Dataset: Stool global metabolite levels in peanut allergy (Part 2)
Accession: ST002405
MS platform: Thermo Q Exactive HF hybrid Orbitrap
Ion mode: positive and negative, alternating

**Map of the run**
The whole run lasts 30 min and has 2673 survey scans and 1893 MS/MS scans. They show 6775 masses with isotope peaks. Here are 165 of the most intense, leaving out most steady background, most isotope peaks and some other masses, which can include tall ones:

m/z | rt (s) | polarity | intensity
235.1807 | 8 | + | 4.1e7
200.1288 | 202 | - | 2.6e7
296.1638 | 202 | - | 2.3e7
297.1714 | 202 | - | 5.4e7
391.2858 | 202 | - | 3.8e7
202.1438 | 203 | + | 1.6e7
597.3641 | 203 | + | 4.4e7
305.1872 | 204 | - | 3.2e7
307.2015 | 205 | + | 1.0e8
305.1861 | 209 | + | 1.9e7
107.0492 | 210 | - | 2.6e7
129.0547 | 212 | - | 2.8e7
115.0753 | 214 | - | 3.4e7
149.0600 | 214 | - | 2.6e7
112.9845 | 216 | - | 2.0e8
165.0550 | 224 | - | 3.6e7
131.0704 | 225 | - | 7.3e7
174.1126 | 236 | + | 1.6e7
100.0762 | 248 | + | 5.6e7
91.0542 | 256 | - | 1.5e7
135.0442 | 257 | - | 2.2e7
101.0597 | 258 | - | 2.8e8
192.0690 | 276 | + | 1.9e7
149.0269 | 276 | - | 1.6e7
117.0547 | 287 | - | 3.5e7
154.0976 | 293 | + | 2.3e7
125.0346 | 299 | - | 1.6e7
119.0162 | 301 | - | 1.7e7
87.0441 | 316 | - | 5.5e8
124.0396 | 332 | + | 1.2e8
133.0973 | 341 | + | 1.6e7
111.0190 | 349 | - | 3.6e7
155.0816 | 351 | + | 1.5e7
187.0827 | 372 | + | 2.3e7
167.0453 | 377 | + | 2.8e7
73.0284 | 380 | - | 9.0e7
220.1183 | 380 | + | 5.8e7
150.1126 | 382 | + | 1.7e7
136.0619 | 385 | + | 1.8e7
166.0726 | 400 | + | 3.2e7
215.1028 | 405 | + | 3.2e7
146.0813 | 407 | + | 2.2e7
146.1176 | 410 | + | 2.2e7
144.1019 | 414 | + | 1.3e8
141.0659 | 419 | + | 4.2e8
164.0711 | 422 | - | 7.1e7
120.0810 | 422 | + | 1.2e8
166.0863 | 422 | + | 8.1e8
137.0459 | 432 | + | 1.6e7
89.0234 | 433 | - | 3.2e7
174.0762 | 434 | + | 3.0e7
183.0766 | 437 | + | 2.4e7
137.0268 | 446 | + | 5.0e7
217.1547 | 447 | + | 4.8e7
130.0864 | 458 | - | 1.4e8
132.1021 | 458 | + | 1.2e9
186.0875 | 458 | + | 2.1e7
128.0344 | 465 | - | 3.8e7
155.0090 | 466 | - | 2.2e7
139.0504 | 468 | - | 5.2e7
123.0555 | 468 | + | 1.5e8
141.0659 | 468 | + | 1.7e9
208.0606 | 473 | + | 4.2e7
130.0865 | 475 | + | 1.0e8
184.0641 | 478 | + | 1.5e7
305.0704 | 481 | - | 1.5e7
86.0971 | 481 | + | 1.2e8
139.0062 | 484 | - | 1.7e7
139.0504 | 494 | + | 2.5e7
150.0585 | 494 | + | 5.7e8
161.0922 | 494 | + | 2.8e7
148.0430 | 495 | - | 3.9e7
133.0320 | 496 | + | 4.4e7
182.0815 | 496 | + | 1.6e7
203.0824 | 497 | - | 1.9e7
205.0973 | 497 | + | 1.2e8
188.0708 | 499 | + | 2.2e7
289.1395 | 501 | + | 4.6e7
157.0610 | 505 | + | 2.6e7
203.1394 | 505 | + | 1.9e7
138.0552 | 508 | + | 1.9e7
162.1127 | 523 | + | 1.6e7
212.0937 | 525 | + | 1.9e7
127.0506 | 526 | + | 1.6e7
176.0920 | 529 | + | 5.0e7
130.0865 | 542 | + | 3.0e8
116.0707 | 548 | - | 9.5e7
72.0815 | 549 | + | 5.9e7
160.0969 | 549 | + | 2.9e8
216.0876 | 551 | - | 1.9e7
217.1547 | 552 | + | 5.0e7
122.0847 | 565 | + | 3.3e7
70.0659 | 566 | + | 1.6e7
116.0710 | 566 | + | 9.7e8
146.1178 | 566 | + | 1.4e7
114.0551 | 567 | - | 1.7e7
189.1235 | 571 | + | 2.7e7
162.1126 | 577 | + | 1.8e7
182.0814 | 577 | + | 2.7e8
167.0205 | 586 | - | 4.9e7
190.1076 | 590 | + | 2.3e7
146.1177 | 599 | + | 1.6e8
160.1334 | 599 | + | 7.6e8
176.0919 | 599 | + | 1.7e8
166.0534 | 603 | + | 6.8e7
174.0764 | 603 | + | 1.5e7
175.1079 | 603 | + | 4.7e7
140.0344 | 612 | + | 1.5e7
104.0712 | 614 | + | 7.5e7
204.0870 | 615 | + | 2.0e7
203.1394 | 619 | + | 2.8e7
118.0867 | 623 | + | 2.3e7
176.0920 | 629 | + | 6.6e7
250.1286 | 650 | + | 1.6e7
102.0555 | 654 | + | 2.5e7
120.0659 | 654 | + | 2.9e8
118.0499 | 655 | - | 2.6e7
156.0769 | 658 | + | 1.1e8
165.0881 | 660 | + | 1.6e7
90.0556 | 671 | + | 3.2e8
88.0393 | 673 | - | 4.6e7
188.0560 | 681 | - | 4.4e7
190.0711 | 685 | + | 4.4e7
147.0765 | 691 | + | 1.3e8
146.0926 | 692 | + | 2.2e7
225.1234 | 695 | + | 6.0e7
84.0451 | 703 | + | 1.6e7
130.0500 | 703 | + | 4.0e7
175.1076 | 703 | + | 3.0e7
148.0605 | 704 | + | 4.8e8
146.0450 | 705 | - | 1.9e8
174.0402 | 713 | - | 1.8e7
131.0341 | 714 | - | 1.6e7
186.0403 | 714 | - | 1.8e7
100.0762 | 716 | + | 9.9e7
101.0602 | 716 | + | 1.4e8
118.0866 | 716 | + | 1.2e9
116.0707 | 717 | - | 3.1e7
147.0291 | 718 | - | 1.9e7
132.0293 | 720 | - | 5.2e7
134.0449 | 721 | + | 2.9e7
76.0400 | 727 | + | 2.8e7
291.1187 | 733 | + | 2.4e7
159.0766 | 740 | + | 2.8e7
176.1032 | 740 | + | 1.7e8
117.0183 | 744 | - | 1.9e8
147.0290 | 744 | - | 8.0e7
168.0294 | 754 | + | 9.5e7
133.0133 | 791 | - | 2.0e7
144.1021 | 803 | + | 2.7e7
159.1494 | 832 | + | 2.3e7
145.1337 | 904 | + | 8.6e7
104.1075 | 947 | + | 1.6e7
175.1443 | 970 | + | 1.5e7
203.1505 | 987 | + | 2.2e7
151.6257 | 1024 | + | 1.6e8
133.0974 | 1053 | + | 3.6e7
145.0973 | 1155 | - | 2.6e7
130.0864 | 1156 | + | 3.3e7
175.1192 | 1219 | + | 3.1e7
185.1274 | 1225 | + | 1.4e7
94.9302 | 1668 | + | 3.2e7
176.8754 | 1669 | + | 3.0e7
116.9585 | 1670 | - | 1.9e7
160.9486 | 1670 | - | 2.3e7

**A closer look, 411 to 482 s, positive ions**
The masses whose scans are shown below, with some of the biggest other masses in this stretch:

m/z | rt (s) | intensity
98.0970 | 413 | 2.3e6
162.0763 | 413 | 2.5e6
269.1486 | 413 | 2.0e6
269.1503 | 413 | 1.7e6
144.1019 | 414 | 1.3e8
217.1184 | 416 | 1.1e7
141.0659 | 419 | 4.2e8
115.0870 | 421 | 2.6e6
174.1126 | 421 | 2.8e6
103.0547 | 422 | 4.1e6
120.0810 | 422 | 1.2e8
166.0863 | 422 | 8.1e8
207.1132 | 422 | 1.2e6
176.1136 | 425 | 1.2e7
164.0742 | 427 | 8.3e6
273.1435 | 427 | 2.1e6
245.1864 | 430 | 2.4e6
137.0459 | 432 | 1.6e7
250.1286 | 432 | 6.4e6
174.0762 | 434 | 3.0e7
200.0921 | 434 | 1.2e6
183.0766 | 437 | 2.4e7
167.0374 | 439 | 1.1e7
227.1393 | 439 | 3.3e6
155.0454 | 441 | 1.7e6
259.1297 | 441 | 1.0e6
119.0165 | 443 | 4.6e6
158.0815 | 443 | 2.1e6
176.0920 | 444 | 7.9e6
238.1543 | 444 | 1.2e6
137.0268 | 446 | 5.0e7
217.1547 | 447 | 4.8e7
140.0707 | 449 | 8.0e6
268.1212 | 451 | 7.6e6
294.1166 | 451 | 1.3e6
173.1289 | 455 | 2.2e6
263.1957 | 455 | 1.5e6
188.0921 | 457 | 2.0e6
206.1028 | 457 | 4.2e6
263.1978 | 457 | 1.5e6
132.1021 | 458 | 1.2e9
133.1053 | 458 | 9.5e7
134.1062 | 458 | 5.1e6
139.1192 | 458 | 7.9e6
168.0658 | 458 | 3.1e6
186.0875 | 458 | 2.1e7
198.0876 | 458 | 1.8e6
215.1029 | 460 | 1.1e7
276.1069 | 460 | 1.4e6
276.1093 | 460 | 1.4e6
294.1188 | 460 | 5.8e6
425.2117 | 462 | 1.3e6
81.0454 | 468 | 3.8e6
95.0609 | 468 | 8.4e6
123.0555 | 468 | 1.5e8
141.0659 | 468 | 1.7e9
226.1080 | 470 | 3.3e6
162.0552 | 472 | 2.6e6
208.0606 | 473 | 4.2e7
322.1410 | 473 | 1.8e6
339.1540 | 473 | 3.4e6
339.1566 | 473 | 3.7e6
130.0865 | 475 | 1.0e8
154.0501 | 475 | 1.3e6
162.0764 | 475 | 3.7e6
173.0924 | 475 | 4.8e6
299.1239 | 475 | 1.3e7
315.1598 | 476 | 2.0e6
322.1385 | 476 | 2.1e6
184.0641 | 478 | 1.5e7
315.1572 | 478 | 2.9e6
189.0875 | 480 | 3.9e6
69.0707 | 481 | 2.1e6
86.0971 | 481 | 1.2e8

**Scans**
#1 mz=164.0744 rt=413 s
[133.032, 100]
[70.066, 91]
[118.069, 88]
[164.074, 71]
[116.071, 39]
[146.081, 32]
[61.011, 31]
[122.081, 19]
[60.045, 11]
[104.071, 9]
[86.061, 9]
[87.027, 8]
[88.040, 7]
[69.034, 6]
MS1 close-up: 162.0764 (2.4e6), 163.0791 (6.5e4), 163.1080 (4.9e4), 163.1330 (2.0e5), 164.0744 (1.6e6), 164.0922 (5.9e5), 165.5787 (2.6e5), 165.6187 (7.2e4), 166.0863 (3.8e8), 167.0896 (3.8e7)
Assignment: The ion is C6H14NO2S+. (p = 1.00). Likely class: Carboxylic acids and derivatives.
Peak formulas, by exact mass:
- 164.074 precursor
- 133.032 C5H9O2S+ (loss of CH5N)
- 118.069 C5H12NS+ (loss of CH2O2)
- 116.071 C5H10NO2+ (loss of CH4S)
- 104.071 C4H10NO2+ (loss of C2H4S)
- 88.040 C3H6NO2+ (loss of C3H8S)
- 87.027 C4H7S+ (loss of C2H7NO2)
- 86.061 C4H8NO+ (loss of C2H6OS)
- 70.066 C4H8N+ (loss of C2H6O2S)
- 69.034 C4H5O+
- 61.011 C2H5S+ (loss of C4H9NO2)
- 60.045 C2H6NO+ (loss of C4H8OS)

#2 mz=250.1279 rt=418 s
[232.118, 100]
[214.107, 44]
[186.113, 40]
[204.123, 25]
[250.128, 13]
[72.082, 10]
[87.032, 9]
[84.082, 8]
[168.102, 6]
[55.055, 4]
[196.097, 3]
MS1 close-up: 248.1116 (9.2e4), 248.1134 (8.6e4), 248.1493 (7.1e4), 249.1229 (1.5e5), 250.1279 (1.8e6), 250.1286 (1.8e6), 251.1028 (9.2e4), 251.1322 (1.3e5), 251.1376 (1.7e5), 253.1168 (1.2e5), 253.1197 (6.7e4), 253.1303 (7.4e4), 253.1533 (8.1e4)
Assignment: C10H20NO6+; most likely C10H19NO6 as [M+H]+. No structure assigned. (p = 0.98). Likely class: Carboxylic acids and derivatives.
Ranked candidates for C10H19NO6 [M+H]+:
- 0.14 CC(C)C(NCC1(O)OCC(O)C1O)C(=O)O (in silico)
- 0.13 CC(C)C(NCC(=O)C(O)C(O)CO)C(=O)O
- 0.04 O=C(O)CCCCNCC1(O)OCC(O)C1O
- 0.69 other
Peak formulas, by exact mass:
- 250.128 precursor
- 232.118 C10H18NO5+ (loss of H2O)
- 214.107 C10H16NO4+ (loss of 2 H2O)
- 204.123 C9H18NO4+ (loss of CH2O2)
- 186.113 C9H16NO3+ (loss of CH2O2 + H2O)
- 168.102 C9H14NO2+
- 84.082 C5H10N+ (loss of C5H10O6)
- 72.082 C4H10N+ (loss of C6H10O6)
- 55.055 C4H7+ (loss of C6H13NO6)

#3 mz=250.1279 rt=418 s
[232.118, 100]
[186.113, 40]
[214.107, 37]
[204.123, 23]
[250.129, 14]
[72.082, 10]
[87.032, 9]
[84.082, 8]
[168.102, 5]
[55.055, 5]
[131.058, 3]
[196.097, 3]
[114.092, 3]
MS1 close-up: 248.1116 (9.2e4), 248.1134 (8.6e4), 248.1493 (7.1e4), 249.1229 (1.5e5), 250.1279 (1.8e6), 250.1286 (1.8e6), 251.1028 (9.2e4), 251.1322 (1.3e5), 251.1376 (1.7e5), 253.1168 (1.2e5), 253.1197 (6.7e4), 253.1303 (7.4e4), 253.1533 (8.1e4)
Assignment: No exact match. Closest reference: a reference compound, CC(C)CC(NC(C=O)C(O)C(O)C(O)CO)C(=O)O ([M+H]+ 294.1547), shifted by -44.0262 (-C2H4O). Formula C10H19NO6, [M+H]+. Treat the relationship as a lead only.
Peak formulas, by exact mass:
- 250.129 precursor
- 232.118 C10H18NO5+ (loss of H2O)
- 214.107 C10H16NO4+ (loss of 2 H2O)
- 204.123 C9H18NO4+ (loss of CH2O2)
- 196.097 C10H14NO3+ (loss of 3 H2O)
- 186.113 C9H16NO3+ (loss of CH2O2 + H2O)
- 168.102 C9H14NO2+
- 114.092 C6H12NO+ (loss of C4H8O5)
- 84.082 C5H10N+ (loss of C5H10O6)

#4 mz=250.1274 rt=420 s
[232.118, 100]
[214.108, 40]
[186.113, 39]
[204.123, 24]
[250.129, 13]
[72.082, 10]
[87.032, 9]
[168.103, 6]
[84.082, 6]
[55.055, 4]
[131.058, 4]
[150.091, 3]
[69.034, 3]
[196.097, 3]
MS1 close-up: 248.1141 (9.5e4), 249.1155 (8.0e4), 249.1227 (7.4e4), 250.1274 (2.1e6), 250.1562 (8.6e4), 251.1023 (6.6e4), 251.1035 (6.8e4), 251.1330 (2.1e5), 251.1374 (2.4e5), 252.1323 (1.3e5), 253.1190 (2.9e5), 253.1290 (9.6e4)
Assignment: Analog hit: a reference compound | CC(C)CC(NC(C=O)C(O)C(O)C(O)CO)C(=O)O | [M+H]+ | delta -44.0262 | -C2H4O. That gives C10H19NO6 ([M+H]+). The scaffold is a hypothesis.
Peak formulas, by exact mass:
- 250.129 precursor
- 232.118 C10H18NO5+ (loss of H2O)
- 214.108 C10H16NO4+ (loss of 2 H2O)
- 204.123 C9H18NO4+ (loss of CH2O2)
- 196.097 C10H14NO3+ (loss of 3 H2O)
- 186.113 C9H16NO3+ (loss of CH2O2 + H2O)
- 168.103 C9H14NO2+
- 150.091 C9H12NO+
- 84.082 C5H10N+ (loss of C5H10O6)

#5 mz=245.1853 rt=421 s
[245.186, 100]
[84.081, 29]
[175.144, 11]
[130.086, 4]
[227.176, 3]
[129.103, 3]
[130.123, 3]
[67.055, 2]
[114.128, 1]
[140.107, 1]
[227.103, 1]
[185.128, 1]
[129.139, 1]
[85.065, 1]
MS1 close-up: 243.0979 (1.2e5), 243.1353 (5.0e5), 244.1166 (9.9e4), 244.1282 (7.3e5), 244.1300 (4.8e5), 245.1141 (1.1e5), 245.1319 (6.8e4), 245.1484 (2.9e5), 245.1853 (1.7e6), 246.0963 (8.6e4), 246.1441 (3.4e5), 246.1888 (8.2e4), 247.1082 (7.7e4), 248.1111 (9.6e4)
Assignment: C12H25N2O3+; most likely C12H24N2O3 as [M+H]+. No structure assigned. (p = 0.78). Likely class: Carboxylic acids and derivatives.
Ranked candidates for C12H24N2O3 [M+H]+:
- 0.14 CCCC(=O)NC(CCCCN(C)C)C(=O)O (in silico)
- 0.06 6-amino-2-(hexanoylamino)hexanoic acid, CCCCCC(=O)NC(CCCCN)C(=O)O
- 0.80 other
Peak formulas, by exact mass:
- 245.186 precursor
- 227.176 C12H23N2O2+ (loss of H2O)
- 175.144 C8H19N2O2+ (loss of C4H6O)
- 140.107 C8H14NO+ (loss of C4H11NO2)
- 130.123 C7H16NO+ (loss of C5H9NO2)
- 130.086 C6H12NO2+ (loss of C6H13NO)
- 129.103 C6H13N2O+ (loss of C6H12O2)
- 114.128 C7H16N+ (loss of C5H9NO3)
- 84.081 C5H10N+ (loss of C7H15NO3)
- 67.055 C5H7+ (loss of C7H18N2O3)

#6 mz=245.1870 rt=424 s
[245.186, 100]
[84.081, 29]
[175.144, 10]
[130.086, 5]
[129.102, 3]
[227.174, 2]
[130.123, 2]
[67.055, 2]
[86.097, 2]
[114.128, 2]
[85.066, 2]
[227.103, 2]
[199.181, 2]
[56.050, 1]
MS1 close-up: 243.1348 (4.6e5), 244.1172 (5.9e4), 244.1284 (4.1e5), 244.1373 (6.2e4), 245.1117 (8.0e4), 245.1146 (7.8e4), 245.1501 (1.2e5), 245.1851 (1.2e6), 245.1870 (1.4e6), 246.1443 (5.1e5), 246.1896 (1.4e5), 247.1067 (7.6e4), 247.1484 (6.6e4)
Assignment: C12H25N2O3+; most likely C12H24N2O3 as [M+H]+. No structure assigned. (p = 0.78) Likely class: Carboxylic acids and derivatives. The spectrum may be mixed.
Ranked candidates for C12H24N2O3 [M+H]+:
- 0.14 CCCC(=O)NC(CCCCN(C)C)C(=O)O (in silico)
- 0.06 6-amino-2-(hexanoylamino)hexanoic acid, CCCCCC(=O)NC(CCCCN)C(=O)O
- 0.80 other
Peak formulas, by exact mass:
- 245.186 precursor
- 199.181 C11H23N2O+ (loss of CH2O2)
- 175.144 C8H19N2O2+ (loss of C4H6O)
- 130.123 C7H16NO+ (loss of C5H9NO2)
- 130.086 C6H12NO2+ (loss of C6H13NO)
- 129.102 C6H13N2O+ (loss of C6H12O2)
- 114.128 C7H16N+ (loss of C5H9NO3)
- 86.097 C5H12N+ (loss of C7H13NO3)
- 85.066 C5H9O+ (loss of C7H16N2O2)
- 84.081 C5H10N+ (loss of C7H15NO3)
- 67.055 C5H7+ (loss of C7H18N2O3)

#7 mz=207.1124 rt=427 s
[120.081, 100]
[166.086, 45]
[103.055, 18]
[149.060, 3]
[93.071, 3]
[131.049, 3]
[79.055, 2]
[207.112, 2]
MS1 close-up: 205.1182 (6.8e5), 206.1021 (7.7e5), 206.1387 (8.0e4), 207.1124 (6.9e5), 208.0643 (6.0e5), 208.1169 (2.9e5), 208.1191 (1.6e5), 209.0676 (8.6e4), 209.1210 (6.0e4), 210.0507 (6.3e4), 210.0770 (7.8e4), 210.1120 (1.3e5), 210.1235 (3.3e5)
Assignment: Fragments with one fitting formula: 120.081 C8H10N+, 103.055 C8H7+. Possible markers: 120.081 (phenylalanine immonium).

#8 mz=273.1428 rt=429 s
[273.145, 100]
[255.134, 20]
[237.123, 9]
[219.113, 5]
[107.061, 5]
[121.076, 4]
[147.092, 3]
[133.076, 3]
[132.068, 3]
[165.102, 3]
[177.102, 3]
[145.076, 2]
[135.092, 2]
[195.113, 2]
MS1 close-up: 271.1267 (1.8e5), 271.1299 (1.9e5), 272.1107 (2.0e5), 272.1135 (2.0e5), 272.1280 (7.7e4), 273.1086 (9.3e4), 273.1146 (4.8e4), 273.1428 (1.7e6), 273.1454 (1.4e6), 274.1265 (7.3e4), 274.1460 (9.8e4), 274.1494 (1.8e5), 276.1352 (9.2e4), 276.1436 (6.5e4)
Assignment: C12H21N2O5+; most likely C12H20N2O5 as [M+H]+. No structure assigned. (p = 0.98). Likely class: Diazines.
Ranked candidates for C12H20N2O5 [M+H]+:
- 0.16 4-[5-(3,4-dihydroxybutyl)pyrazin-2-yl]butane-1,2,3-triol, OCC(O)CCc1cnc(CC(O)C(O)CO)cn1
- 0.04 4-[5-(2,3-dihydroxybutyl)pyrazin-2-yl]butane-1,2,3-triol, CC(O)C(O)Cc1cnc(CC(O)C(O)CO)cn1
- 0.80 other
Peak formulas, by exact mass:
- 273.145 precursor
- 255.134 C12H19N2O4+ (loss of H2O)
- 237.123 C12H17N2O3+ (loss of 2 H2O)
- 219.113 C12H15N2O2+ (loss of 3 H2O)
- 195.113 C10H15N2O2+ (loss of C2H6O3)
- 177.102 C10H13N2O+
- 165.102 C9H13N2O+ (loss of C3H8O4)
- 147.092 C9H11N2+
- 145.076 C9H9N2+
- 135.092 C8H11N2+ (loss of C4H10O5)
- 133.076 C8H9N2+
- 132.068 C8H8N2+•
- 121.076 C7H9N2+ (loss of C5H12O5)
- 107.061 C6H7N2+ (loss of C6H14O5)

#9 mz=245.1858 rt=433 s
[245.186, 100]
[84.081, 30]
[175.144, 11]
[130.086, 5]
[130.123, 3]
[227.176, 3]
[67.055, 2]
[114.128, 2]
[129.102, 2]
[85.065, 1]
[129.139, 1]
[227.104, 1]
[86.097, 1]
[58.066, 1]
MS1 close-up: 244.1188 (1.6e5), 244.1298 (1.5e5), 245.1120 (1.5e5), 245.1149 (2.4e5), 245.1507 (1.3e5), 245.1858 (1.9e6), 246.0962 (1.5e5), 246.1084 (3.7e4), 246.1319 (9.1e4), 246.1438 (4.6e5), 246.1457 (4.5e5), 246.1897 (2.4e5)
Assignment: C12H25N2O3+; most likely C12H24N2O3 as [M+H]+. No structure assigned. (p = 0.78). Likely class: Carboxylic acids and derivatives.
Ranked candidates for C12H24N2O3 [M+H]+:
- 0.14 CCCC(=O)NC(CCCCN(C)C)C(=O)O (in silico)
- 0.06 6-amino-2-(hexanoylamino)hexanoic acid, CCCCCC(=O)NC(CCCCN)C(=O)O
- 0.80 other
Peak formulas, by exact mass:
- 245.186 precursor
- 227.176 C12H23N2O2+ (loss of H2O)
- 175.144 C8H19N2O2+ (loss of C4H6O)
- 130.123 C7H16NO+ (loss of C5H9NO2)
- 130.086 C6H12NO2+ (loss of C6H13NO)
- 129.102 C6H13N2O+ (loss of C6H12O2)
- 114.128 C7H16N+ (loss of C5H9NO3)
- 84.081 C5H10N+ (loss of C7H15NO3)
- 67.055 C5H7+ (loss of C7H18N2O3)

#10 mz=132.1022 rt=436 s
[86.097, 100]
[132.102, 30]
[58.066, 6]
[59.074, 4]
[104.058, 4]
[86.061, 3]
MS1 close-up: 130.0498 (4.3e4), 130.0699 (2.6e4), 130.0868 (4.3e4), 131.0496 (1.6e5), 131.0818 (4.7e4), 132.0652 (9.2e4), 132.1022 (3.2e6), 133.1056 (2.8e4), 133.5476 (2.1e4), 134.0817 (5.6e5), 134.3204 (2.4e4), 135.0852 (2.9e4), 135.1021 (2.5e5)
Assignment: C6H14NO2+; most likely C6H13NO2 as [M+H]+. No structure assigned. (p = 0.98). Likely class: Carboxylic acids and derivatives.
Ranked candidates for C6H13NO2 [M+H]+:
- 0.49 Leucine, CC(C)CC(N)C(=O)O
- 0.06 Isoleucine, CCC(C)C(N)C(=O)O
- 0.45 other
Peak formulas, by exact mass:
- 132.102 precursor
- 86.097 C5H12N+ (loss of CH2O2)
- 58.066 C3H8N+ (loss of C3H6O2)

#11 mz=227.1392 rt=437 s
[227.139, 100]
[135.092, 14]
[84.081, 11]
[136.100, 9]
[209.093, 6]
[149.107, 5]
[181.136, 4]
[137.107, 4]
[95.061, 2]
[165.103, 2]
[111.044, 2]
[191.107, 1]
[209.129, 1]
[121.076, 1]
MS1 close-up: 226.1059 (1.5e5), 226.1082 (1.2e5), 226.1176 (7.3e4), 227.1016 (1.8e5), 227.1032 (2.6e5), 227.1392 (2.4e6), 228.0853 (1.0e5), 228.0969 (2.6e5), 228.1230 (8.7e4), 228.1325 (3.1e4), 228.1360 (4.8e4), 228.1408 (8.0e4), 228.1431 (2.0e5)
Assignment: The ion is C11H19N2O3+. (p = 0.98). Likely class: Carboxylic acids and derivatives. Possibly formed in the source.
Peak formulas, by exact mass:
- 227.139 precursor
- 209.129 C11H17N2O2+ (loss of H2O)
- 165.103 C9H13N2O+ (loss of C2H6O2)
- 149.107 C9H13N2+ (loss of C2H6O3)
- 137.107 C8H13N2+ (loss of C3H6O3)
- 136.100 C8H12N2+•
- 135.092 C8H11N2+ (loss of C3H8O3)
- 121.076 C7H9N2+ (loss of C4H10O3)
- 111.044 C6H7O2+ (loss of C5H12N2O)
- 95.061 C5H7N2+ (loss of C6H12O3)
- 84.081 C5H10N+ (loss of C6H9NO3)

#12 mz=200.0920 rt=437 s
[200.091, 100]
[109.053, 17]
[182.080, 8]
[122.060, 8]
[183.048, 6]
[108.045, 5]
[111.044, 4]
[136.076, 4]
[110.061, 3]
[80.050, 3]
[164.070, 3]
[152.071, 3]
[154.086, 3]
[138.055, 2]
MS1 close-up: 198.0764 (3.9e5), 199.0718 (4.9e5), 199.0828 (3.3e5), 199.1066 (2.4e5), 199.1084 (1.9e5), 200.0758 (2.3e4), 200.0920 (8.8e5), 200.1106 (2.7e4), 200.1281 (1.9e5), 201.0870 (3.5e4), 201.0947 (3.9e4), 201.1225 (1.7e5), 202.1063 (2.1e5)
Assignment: C9H14NO4+; most likely C9H13NO4 as [M+H]+. No structure assigned. (p = 0.90).
Peak formulas, by exact mass:
- 200.091 precursor
- 182.080 C9H12NO3+ (loss of H2O)
- 164.070 C9H10NO2+ (loss of 2 H2O)
- 154.086 C8H12NO2+ (loss of CH2O2)
- 152.071 C8H10NO2+ (loss of CH4O2)
- 138.055 C7H8NO2+ (loss of C2H6O2)
- 136.076 C8H10NO+ (loss of CH2O2 + H2O)
- 122.060 C7H8NO+ (loss of C2H6O3)
- 111.044 C6H7O2+ (loss of C3H7NO2)
- 110.061 C6H8NO+ (loss of C3H6O3)
- 109.053 C6H7NO+•
- 108.045 C6H6NO+ (loss of C3H8O3)
- 80.050 C5H6N+ (loss of C4H8O4)

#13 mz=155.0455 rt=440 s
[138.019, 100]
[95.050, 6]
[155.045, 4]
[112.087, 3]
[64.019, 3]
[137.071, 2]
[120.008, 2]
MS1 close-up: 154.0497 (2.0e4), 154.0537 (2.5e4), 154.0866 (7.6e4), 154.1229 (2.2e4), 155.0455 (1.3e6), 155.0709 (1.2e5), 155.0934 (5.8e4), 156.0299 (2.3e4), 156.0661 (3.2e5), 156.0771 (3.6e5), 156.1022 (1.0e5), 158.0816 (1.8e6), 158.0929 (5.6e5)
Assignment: The ion is C6H7N2O3+. (p = 0.99).
Peak formulas, by exact mass:
- 155.045 precursor
- 138.019 C6H4NO3+ (loss of NH3)

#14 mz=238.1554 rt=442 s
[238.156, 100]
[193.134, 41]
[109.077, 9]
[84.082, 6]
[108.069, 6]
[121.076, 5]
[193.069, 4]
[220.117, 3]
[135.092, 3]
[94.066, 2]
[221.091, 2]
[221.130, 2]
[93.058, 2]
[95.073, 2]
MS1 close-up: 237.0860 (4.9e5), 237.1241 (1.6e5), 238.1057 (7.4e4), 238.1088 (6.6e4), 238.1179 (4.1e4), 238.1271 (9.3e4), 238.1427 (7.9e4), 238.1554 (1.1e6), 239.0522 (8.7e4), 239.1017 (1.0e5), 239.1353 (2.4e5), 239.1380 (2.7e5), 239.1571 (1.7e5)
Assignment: The ion is C12H20N3O2+. (p = 0.93). Likely class: Carboxylic acids and derivatives.
Peak formulas, by exact mass:
- 238.156 precursor
- 221.130 C12H17N2O2+ (loss of NH3)
- 193.134 C11H17N2O+ (loss of CH3NO)
- 135.092 C8H11N2+ (loss of C4H9NO2)
- 121.076 C7H9N2+ (loss of C5H11NO2)
- 109.077 C6H9N2+ (loss of C6H11NO2)
- 108.069 C6H8N2+•
- 94.066 C6H8N+ (loss of C6H12N2O2)
- 84.082 C5H10N+ (loss of C7H10N2O2)

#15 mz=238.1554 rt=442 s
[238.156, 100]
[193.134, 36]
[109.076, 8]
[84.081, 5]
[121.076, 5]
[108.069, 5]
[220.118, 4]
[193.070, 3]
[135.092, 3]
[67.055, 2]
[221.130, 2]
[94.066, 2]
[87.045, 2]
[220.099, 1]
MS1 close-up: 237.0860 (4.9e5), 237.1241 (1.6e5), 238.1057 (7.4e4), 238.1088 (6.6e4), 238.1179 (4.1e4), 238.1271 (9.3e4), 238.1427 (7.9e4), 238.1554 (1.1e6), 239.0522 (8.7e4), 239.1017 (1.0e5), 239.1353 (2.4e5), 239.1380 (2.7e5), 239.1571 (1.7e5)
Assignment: The ion is C12H20N3O2+. (p = 0.93). Likely class: Carboxylic acids and derivatives.
Peak formulas, by exact mass:
- 238.156 precursor
- 221.130 C12H17N2O2+ (loss of NH3)
- 193.134 C11H17N2O+ (loss of CH3NO)
- 135.092 C8H11N2+ (loss of C4H9NO2)
- 121.076 C7H9N2+ (loss of C5H11NO2)
- 109.076 C6H9N2+ (loss of C6H11NO2)
- 108.069 C6H8N2+•
- 94.066 C6H8N+ (loss of C6H12N2O2)
- 87.045 C4H7O2+ (loss of C8H13N3)
- 84.081 C5H10N+ (loss of C7H10N2O2)
- 67.055 C5H7+ (loss of C7H13N3O2)

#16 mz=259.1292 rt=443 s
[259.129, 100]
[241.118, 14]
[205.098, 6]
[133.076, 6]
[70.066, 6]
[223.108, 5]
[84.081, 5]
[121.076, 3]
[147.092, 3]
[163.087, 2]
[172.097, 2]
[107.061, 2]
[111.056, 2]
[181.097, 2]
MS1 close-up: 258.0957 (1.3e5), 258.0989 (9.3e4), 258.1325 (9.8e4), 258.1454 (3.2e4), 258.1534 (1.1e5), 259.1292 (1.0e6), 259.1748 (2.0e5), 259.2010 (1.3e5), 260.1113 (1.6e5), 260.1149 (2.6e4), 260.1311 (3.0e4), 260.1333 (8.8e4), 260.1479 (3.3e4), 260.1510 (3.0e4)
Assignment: C11H19N2O5+; most likely C11H18N2O5 as [M+H]+. No structure assigned. (p = 0.94).
Ranked candidates for C11H18N2O5 [M+H]+:
- 0.07 4-[5-(2,3-dihydroxypropyl)pyrazin-2-yl]butane-1,2,3-triol, OCC(O)Cc1cnc(CC(O)C(O)CO)cn1
- 0.03 4-[6-(2,3-dihydroxypropyl)pyrazin-2-yl]butane-1,2,3-triol, OCC(O)Cc1cncc(CC(O)C(O)CO)n1
- 0.90 other
Peak formulas, by exact mass:
- 259.129 precursor
- 241.118 C11H17N2O4+ (loss of H2O)
- 223.108 C11H15N2O3+ (loss of 2 H2O)
- 205.098 C11H13N2O2+ (loss of 3 H2O)
- 181.097 C9H13N2O2+ (loss of C2H6O3)
- 172.097 C8H14NO3+ (loss of C3H5NO2)
- 163.087 C9H11N2O+
- 147.092 C9H11N2+
- 133.076 C8H9N2+
- 121.076 C7H9N2+ (loss of C4H10O5)
- 111.056 C5H7N2O+ (loss of C6H12O4)
- 107.061 C6H7N2+ (loss of C5H12O5)
- 84.081 C5H10N+ (loss of C6H9NO5)
- 70.066 C4H8N+ (loss of C7H11NO5)

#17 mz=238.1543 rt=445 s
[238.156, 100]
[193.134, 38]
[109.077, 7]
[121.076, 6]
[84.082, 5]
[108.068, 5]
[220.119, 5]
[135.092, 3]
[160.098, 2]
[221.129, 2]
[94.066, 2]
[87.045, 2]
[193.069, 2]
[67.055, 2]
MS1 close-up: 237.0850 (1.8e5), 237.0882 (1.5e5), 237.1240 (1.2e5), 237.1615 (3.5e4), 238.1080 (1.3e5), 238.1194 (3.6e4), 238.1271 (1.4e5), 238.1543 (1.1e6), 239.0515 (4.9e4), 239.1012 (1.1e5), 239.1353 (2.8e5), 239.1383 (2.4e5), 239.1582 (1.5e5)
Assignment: The ion is C12H20N3O2+. (p = 0.93). Likely class: Carboxylic acids and derivatives.
Peak formulas, by exact mass:
- 238.156 precursor
- 221.129 C12H17N2O2+ (loss of NH3)
- 193.134 C11H17N2O+ (loss of CH3NO)
- 135.092 C8H11N2+ (loss of C4H9NO2)
- 121.076 C7H9N2+ (loss of C5H11NO2)
- 109.077 C6H9N2+ (loss of C6H11NO2)
- 108.068 C6H8N2+•
- 94.066 C6H8N+ (loss of C6H12N2O2)
- 87.045 C4H7O2+ (loss of C8H13N3)
- 84.082 C5H10N+ (loss of C7H10N2O2)
- 67.055 C5H7+ (loss of C7H13N3O2)

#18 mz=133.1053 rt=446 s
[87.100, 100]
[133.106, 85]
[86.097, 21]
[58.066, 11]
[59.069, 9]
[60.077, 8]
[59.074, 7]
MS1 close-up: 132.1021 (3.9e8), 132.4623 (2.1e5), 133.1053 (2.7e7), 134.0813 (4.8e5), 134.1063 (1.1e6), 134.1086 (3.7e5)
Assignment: The ion is C6H14NO2+. The selected precursor is its M+1 isotope peak.

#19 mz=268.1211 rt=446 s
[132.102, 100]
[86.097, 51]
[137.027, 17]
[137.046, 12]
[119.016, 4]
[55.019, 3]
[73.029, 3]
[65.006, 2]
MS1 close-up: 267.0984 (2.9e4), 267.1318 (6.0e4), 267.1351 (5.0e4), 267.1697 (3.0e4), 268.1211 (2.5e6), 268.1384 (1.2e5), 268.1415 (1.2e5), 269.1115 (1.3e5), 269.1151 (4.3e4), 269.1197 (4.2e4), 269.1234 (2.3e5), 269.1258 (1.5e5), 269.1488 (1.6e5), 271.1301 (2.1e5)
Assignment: Ranked ion formulas (unconfirmed): C10H22NO5S+ 0.86. The first would be C10H21NO5S as [M+H]+. Under C10H22NO5S+: assigned product ions: 137.046 C4H9O5+, 137.027 C4H9O3S+, 132.102 C6H14NO2+, 86.097 C5H12N+.

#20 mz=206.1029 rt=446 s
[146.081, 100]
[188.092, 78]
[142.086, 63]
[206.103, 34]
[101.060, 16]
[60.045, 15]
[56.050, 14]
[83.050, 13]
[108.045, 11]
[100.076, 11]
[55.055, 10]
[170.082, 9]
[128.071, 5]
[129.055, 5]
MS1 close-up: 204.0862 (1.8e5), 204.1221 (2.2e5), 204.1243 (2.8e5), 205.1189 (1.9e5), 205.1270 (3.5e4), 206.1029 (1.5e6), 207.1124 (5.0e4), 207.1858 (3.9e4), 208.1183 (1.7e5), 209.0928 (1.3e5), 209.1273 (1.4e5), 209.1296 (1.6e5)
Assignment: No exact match. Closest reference: Alaremycin 2, CC(=O)NC(C)C(=O)CCC(=O)O ([M+H]+ 188.0917), shifted by +18.0106 (+H2O). Ion formula C8H16NO5+. Treat the relationship as a lead only.
Peak formulas, by exact mass:
- 206.103 precursor
- 188.092 C8H14NO4+ (loss of H2O)
- 170.082 C8H12NO3+ (loss of 2 H2O)
- 146.081 C6H12NO3+ (loss of C2H4O2)
- 142.086 C7H12NO2+ (loss of CH2O2 + H2O)
- 129.055 C6H9O3+ (loss of C2H7NO2)
- 128.071 C6H10NO2+ (loss of C2H6O3)
- 101.060 C5H9O2+ (loss of C3H7NO3)
- 100.076 C5H10NO+ (loss of C3H6O4)
- 83.050 C5H7O+ (loss of C3H9NO4)
- 60.045 C2H6NO+ (loss of C6H10O4)
- 56.050 C3H6N+ (loss of C5H10O5)
- 55.055 C4H7+ (loss of C4H9NO5)

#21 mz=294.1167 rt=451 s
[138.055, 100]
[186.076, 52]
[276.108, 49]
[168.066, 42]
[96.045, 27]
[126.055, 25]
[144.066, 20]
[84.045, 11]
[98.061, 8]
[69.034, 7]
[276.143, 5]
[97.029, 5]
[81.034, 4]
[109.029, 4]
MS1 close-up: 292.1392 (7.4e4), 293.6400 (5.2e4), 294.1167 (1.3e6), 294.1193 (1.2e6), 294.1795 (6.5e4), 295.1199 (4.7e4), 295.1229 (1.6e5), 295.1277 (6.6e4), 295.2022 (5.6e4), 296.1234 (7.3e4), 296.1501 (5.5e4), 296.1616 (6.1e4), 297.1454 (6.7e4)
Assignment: [M+H]+ of N-Acetylmuramic Acid (C11H19NO8); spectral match. CC(=O)NC1C(O)OC(CO)C(O)C1OC(C)C(=O)O. Compound class: Organooxygen compounds.
Peak formulas, by exact mass:
- 276.108 C11H18NO7+ (loss of H2O)
- 186.076 C8H12NO4+ (loss of C3H8O4)
- 168.066 C8H10NO3+
- 144.066 C6H10NO3+ (loss of C5H10O5)
- 138.055 C7H8NO2+
- 126.055 C6H8NO2+ (loss of C5H12O6)
- 109.029 C6H5O2+
- 98.061 C5H8NO+ (loss of C6H12O7)
- 97.029 C5H5O2+ (loss of C6H15NO6)
- 96.045 C5H6NO+ (loss of C6H14O7)
- 84.045 C4H6NO+
- 81.034 C5H5O+

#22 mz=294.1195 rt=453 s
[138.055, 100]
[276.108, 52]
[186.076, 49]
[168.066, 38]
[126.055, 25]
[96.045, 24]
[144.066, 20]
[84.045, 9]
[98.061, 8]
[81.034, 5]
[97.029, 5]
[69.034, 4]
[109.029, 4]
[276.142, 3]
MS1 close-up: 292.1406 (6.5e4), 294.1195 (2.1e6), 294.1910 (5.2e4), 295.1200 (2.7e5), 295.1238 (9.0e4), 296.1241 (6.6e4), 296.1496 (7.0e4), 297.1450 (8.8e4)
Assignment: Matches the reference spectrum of N-Acetylmuramic Acid. Formula C11H19NO8, ion [M+H]+, structure CC(=O)NC1C(O)OC(CO)C(O)C1OC(C)C(=O)O. (Organooxygen compounds).
Peak formulas, by exact mass:
- 276.108 C11H18NO7+ (loss of H2O)
- 186.076 C8H12NO4+ (loss of C3H8O4)
- 168.066 C8H10NO3+
- 144.066 C6H10NO3+ (loss of C5H10O5)
- 138.055 C7H8NO2+
- 126.055 C6H8NO2+ (loss of C5H12O6)
- 98.061 C5H8NO+ (loss of C6H12O7)
- 96.045 C5H6NO+ (loss of C6H14O7)
- 84.045 C4H6NO+
- 81.034 C5H5O+

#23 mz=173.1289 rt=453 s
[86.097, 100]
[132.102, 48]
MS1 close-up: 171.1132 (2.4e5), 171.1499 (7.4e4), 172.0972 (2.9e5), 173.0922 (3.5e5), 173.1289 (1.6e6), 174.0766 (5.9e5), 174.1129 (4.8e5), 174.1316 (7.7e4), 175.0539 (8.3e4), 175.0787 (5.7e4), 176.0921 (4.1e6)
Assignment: The ion is C8H17N2O2+. (p = 0.99). Likely class: Carboxylic acids and derivatives.
Peak formulas, by exact mass:
- 132.102 C6H14NO2+ (loss of C2H3N)
- 86.097 C5H12N+ (loss of C3H5NO2)

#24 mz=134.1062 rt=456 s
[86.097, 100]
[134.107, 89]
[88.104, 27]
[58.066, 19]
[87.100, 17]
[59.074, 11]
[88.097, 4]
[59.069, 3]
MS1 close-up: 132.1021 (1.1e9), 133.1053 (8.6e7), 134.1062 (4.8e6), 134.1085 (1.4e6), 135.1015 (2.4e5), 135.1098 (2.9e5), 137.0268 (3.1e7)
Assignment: Mass differences fit C2H5NO2 to 59.074. Fragments with one fitting formula: 86.097 C5H12N+, 58.066 C3H8N+. Possible markers: 86.097 (leucine or isoleucine immonium).

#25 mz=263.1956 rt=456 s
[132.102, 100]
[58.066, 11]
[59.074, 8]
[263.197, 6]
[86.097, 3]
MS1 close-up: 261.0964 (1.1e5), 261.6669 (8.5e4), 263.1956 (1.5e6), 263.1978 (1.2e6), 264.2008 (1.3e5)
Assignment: The ion is C12H27N2O4+. (p = 1.00).
Peak formulas, by exact mass:
- 263.197 precursor
- 132.102 C6H14NO2+ (loss of C6H13NO2)
- 58.066 C3H8N+

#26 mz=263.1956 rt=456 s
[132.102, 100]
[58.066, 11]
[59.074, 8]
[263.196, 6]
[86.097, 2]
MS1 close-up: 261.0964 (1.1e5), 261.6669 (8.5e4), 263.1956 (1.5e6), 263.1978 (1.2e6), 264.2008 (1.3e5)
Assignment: The ion is C12H27N2O4+. (p = 1.00).
Peak formulas, by exact mass:
- 263.196 precursor
- 132.102 C6H14NO2+ (loss of C6H13NO2)
- 58.066 C3H8N+

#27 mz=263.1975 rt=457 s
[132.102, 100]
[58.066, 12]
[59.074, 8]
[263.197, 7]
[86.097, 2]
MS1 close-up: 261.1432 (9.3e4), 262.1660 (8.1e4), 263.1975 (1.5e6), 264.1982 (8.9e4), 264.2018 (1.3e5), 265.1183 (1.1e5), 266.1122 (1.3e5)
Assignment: This mass peaks at the same time as that of scan 10, and together they fit one molecule, C6H13NO2, as [M+H]+ there and [2M+H]+ here. The ion is then C12H27N2O4+.
Peak formulas, by exact mass:
- 263.197 precursor
- 132.102 C6H14NO2+ (loss of C6H13NO2)
- 58.066 C3H8N+

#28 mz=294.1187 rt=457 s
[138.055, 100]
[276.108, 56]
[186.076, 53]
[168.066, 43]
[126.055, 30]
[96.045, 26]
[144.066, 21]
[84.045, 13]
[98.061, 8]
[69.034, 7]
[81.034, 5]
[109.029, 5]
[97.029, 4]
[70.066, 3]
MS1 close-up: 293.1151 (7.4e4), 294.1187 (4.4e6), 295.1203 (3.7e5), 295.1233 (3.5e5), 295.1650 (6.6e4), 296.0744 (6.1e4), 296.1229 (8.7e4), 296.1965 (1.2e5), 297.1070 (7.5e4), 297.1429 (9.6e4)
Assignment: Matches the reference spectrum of N-Acetylmuramic Acid. Formula C11H19NO8, ion [M+H]+, structure C1(CO)OC(O)C(NC(C)=O)C(OC(C)C(=O)O)C1O. Class: Organic oxygen compounds / Organooxygen compounds.
Peak formulas, by exact mass:
- 276.108 C11H18NO7+ (loss of H2O)
- 186.076 C8H12NO4+ (loss of C3H8O4)
- 168.066 C8H10NO3+
- 144.066 C6H10NO3+ (loss of C5H10O5)
- 138.055 C7H8NO2+
- 126.055 C6H8NO2+ (loss of C5H12O6)
- 109.029 C6H5O2+
- 98.061 C5H8NO+ (loss of C6H12O7)
- 97.029 C5H5O2+ (loss of C6H15NO6)
- 96.045 C5H6NO+ (loss of C6H14O7)
- 84.045 C4H6NO+
- 81.034 C5H5O+

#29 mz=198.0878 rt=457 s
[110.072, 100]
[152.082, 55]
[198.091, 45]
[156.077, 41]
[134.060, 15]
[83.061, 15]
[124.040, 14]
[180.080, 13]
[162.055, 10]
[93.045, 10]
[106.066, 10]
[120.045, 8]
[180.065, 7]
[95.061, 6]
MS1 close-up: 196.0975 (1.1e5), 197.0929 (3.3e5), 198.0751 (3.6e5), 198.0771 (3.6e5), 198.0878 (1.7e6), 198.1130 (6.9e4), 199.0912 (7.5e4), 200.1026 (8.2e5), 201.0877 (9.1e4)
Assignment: Formula C8H11N3O3, ion [M+H]+. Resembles N-Acetylhistidine (CC(=O)NC(Cc1cnc[nH]1)C(=O)O) but not peak for peak; possibly an isomer. Compound class: Carboxylic acids and derivatives.
Peak formulas, by exact mass:
- 156.077 C6H10N3O2+ (loss of C2H2O)
- 152.082 C7H10N3O+ (loss of CH2O2)
- 110.072 C5H8N3+ (loss of C3H4O3)
- 95.061 C5H7N2+ (loss of C3H5NO3)
- 93.045 C5H5N2+ (loss of C3H7NO3)
- 83.061 C4H7N2+ (loss of C4H5NO3)

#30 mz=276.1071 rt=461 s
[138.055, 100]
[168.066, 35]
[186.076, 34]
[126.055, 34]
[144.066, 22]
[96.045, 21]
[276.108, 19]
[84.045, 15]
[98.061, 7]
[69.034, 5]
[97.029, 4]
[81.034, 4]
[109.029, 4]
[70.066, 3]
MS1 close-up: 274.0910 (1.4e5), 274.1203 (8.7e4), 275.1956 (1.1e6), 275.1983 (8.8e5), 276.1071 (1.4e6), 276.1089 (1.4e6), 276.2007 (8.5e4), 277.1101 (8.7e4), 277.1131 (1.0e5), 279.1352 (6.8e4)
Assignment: Appears at about the same time as scan 28, which has this ion among its fragments, so it may be a piece formed before the scan. Without that clue: [M+H-H2O]+ of C11H19NO8; probably N-Acetylmuramic Acid, CC(=O)NC1C(O)OC(CO)C(O)C1OC(C)C(=O)O or a near isomer. (p = 0.81) Likely class: Organooxygen compounds. The spectrum may be mixed.
Ranked candidates:
- 0.40 N-Acetylmuramic Acid, CC(=O)NC1C(O)OC(CO)C(O)C1OC(C)C(=O)O as [M+H-H2O]+
- 0.13 CC(O)=NC1C2OCC(O2)C(O)C1OC(C)C(=O)O as [M+H]+
- 0.47 other
Peak formulas, by exact mass:
- 276.108 precursor
- 186.076 C8H12NO4+ (loss of C3H6O3)
- 168.066 C8H10NO3+ (loss of C3H8O4)
- 144.066 C6H10NO3+ (loss of C5H8O4)
- 138.055 C7H8NO2+ (loss of C4H10O5)
- 126.055 C6H8NO2+ (loss of C5H10O5)
- 98.061 C5H8NO+ (loss of C6H10O6)
- 97.029 C5H5O2+ (loss of C6H13NO5)
- 96.045 C5H6NO+ (loss of C6H12O6)
- 84.045 C4H6NO+ (loss of C7H12O6)
- 69.034 C4H5O+

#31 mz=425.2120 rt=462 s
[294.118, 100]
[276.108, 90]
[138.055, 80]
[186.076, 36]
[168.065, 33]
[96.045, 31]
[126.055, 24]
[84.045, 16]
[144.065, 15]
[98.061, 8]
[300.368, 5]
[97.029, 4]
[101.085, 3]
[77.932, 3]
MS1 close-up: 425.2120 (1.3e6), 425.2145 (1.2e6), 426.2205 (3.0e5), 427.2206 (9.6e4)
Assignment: Fragments with one fitting formula: 144.065 C6H10NO3+, 98.061 C5H8NO+, 84.045 C4H6NO+. Possible markers: 84.045 (glutamate or glutamine fragment).

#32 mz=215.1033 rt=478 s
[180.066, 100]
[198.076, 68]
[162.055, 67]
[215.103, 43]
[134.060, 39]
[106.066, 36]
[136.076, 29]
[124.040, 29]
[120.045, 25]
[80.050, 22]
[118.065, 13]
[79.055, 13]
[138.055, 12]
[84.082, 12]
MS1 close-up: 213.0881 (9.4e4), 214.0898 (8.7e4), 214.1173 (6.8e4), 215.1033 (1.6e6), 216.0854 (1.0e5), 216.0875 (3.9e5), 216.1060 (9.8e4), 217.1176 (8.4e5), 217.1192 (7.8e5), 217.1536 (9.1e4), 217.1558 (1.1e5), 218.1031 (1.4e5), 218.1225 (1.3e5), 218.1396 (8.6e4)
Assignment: The ion is C9H15N2O4+. (p = 0.99).
Peak formulas, by exact mass:
- 215.103 precursor
- 198.076 C9H12NO4+ (loss of NH3)
- 180.066 C9H10NO3+ (loss of H2O + NH3)
- 162.055 C9H8NO2+ (loss of 2 H2O + NH3)
- 138.055 C7H8NO2+ (loss of C2H7NO2)
- 136.076 C8H10NO+ (loss of CH5NO3)
- 134.060 C8H8NO+
- 124.040 C6H6NO2+ (loss of C3H9NO2)
- 120.045 C7H6NO+
- 118.065 C8H8N+
- 106.066 C7H8N+ (loss of C2H7NO4)
- 84.082 C5H10N+ (loss of C4H5NO4)
- 80.050 C5H6N+ (loss of C4H9NO4)
- 79.055 C6H7+ (loss of C3H8N2O4)

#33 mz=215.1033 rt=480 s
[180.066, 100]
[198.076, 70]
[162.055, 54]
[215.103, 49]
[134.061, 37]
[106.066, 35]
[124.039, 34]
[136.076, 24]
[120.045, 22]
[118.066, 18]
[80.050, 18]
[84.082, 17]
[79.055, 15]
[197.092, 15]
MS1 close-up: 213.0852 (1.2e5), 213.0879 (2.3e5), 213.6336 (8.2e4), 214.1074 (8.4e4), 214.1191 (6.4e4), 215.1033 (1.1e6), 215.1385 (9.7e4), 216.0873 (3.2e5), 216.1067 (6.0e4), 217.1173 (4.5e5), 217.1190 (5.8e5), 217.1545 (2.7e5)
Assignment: The ion is C9H15N2O4+. (p = 0.99).
Peak formulas, by exact mass:
- 215.103 precursor
- 198.076 C9H12NO4+ (loss of NH3)
- 197.092 C9H13N2O3+ (loss of H2O)
- 180.066 C9H10NO3+ (loss of H2O + NH3)
- 162.055 C9H8NO2+ (loss of 2 H2O + NH3)
- 136.076 C8H10NO+ (loss of CH5NO3)
- 134.061 C8H8NO+
- 124.039 C6H6NO2+ (loss of C3H9NO2)
- 120.045 C7H6NO+
- 118.066 C8H8N+
- 106.066 C7H8N+ (loss of C2H7NO4)
- 84.082 C5H10N+ (loss of C4H5NO4)
- 80.050 C5H6N+ (loss of C4H9NO4)
- 79.055 C6H7+ (loss of C3H8N2O4)

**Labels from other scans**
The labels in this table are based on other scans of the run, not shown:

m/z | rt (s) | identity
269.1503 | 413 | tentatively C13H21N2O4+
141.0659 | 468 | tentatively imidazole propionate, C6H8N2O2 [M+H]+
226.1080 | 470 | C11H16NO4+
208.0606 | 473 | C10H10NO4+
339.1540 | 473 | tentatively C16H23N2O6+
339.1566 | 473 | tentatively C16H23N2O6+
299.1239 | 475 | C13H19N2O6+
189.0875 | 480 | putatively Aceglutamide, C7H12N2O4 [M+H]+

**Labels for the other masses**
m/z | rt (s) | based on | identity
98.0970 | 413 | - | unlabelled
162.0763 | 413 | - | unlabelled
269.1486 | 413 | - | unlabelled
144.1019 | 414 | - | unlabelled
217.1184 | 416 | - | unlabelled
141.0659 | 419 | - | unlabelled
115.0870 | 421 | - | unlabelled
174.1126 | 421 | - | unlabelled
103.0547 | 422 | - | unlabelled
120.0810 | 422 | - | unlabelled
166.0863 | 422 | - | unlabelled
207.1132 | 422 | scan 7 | unlabelled
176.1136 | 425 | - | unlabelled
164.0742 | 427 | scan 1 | C6H14NO2S+
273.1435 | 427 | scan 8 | probably C12H20N2O5 [M+H]+
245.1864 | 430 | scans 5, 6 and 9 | probably C12H24N2O3 [M+H]+
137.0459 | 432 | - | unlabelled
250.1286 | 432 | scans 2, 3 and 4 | probably C10H19NO6 [M+H]+
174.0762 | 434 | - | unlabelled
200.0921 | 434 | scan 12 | probably C9H13NO4 [M+H]+
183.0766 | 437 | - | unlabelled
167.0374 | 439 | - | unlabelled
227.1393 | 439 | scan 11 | C11H19N2O3+
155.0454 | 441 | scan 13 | C6H7N2O3+
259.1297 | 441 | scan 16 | probably C11H18N2O5 [M+H]+
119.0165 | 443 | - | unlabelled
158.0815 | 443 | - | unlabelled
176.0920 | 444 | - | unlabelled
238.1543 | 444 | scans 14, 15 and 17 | C12H20N3O2+
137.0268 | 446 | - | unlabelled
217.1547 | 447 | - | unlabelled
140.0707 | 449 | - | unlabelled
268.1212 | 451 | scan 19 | unlabelled
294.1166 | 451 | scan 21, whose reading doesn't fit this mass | unlabelled
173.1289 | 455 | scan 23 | C8H17N2O2+
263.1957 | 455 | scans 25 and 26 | C12H27N2O4+
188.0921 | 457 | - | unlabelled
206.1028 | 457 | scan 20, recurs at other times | C8H16NO5+ (perhaps background, or a peak's tail)
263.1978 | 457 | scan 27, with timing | probably [2M+H]+ of the molecule that gives 132.1021 (C6H13NO2)
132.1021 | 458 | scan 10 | probably C6H13NO2 [M+H]+
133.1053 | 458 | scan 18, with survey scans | probably an isotope peak of 132.1021
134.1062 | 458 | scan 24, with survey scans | probably an isotope peak of 132.1021
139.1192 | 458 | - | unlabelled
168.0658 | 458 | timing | probably an in-source fragment of the molecule that gives 294.1188 (putatively N-Acetylmuramic Acid)
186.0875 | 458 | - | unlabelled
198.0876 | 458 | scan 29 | tentatively N-Acetylhistidine or an isomer, C8H11N3O3 [M+H]+
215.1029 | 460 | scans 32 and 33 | C9H15N2O4+
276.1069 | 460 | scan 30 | likely N-Acetylmuramic Acid or an isomer, C11H19NO8 [M+H-H2O]+ (the spectrum may be mixed)
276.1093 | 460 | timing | probably [M+H-H2O]+ of the molecule that gives 294.1188 (putatively N-Acetylmuramic Acid)
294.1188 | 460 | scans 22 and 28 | putatively N-Acetylmuramic Acid, C11H19NO8 [M+H]+
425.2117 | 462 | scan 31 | unlabelled
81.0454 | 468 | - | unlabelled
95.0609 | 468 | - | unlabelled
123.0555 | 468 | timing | probably [M+H-H2O]+ of the molecule that gives 141.0659 (tentatively imidazole propionate)
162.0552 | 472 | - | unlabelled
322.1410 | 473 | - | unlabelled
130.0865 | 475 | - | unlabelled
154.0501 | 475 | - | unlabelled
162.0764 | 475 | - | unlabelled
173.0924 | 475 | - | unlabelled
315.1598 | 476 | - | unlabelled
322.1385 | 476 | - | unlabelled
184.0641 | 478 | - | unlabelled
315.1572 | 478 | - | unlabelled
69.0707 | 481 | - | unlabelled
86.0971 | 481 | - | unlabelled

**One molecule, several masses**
- At 458 s, 2 masses probably come from one molecule, C6H13NO2: 132.1021 [M+H]+ and 263.1978 [2M+H]+.
- At 460 s, 3 masses probably come from one molecule, putatively N-Acetylmuramic Acid (C11H19NO8): 294.1188 [M+H]+, 276.1093 [M+H-H2O]+ and 168.0658 fragment.
- At 468 s, 2 masses probably come from one molecule, tentatively imidazole propionate (C6H8N2O2): 141.0659 [M+H]+ and 123.0555 [M+H-H2O]+.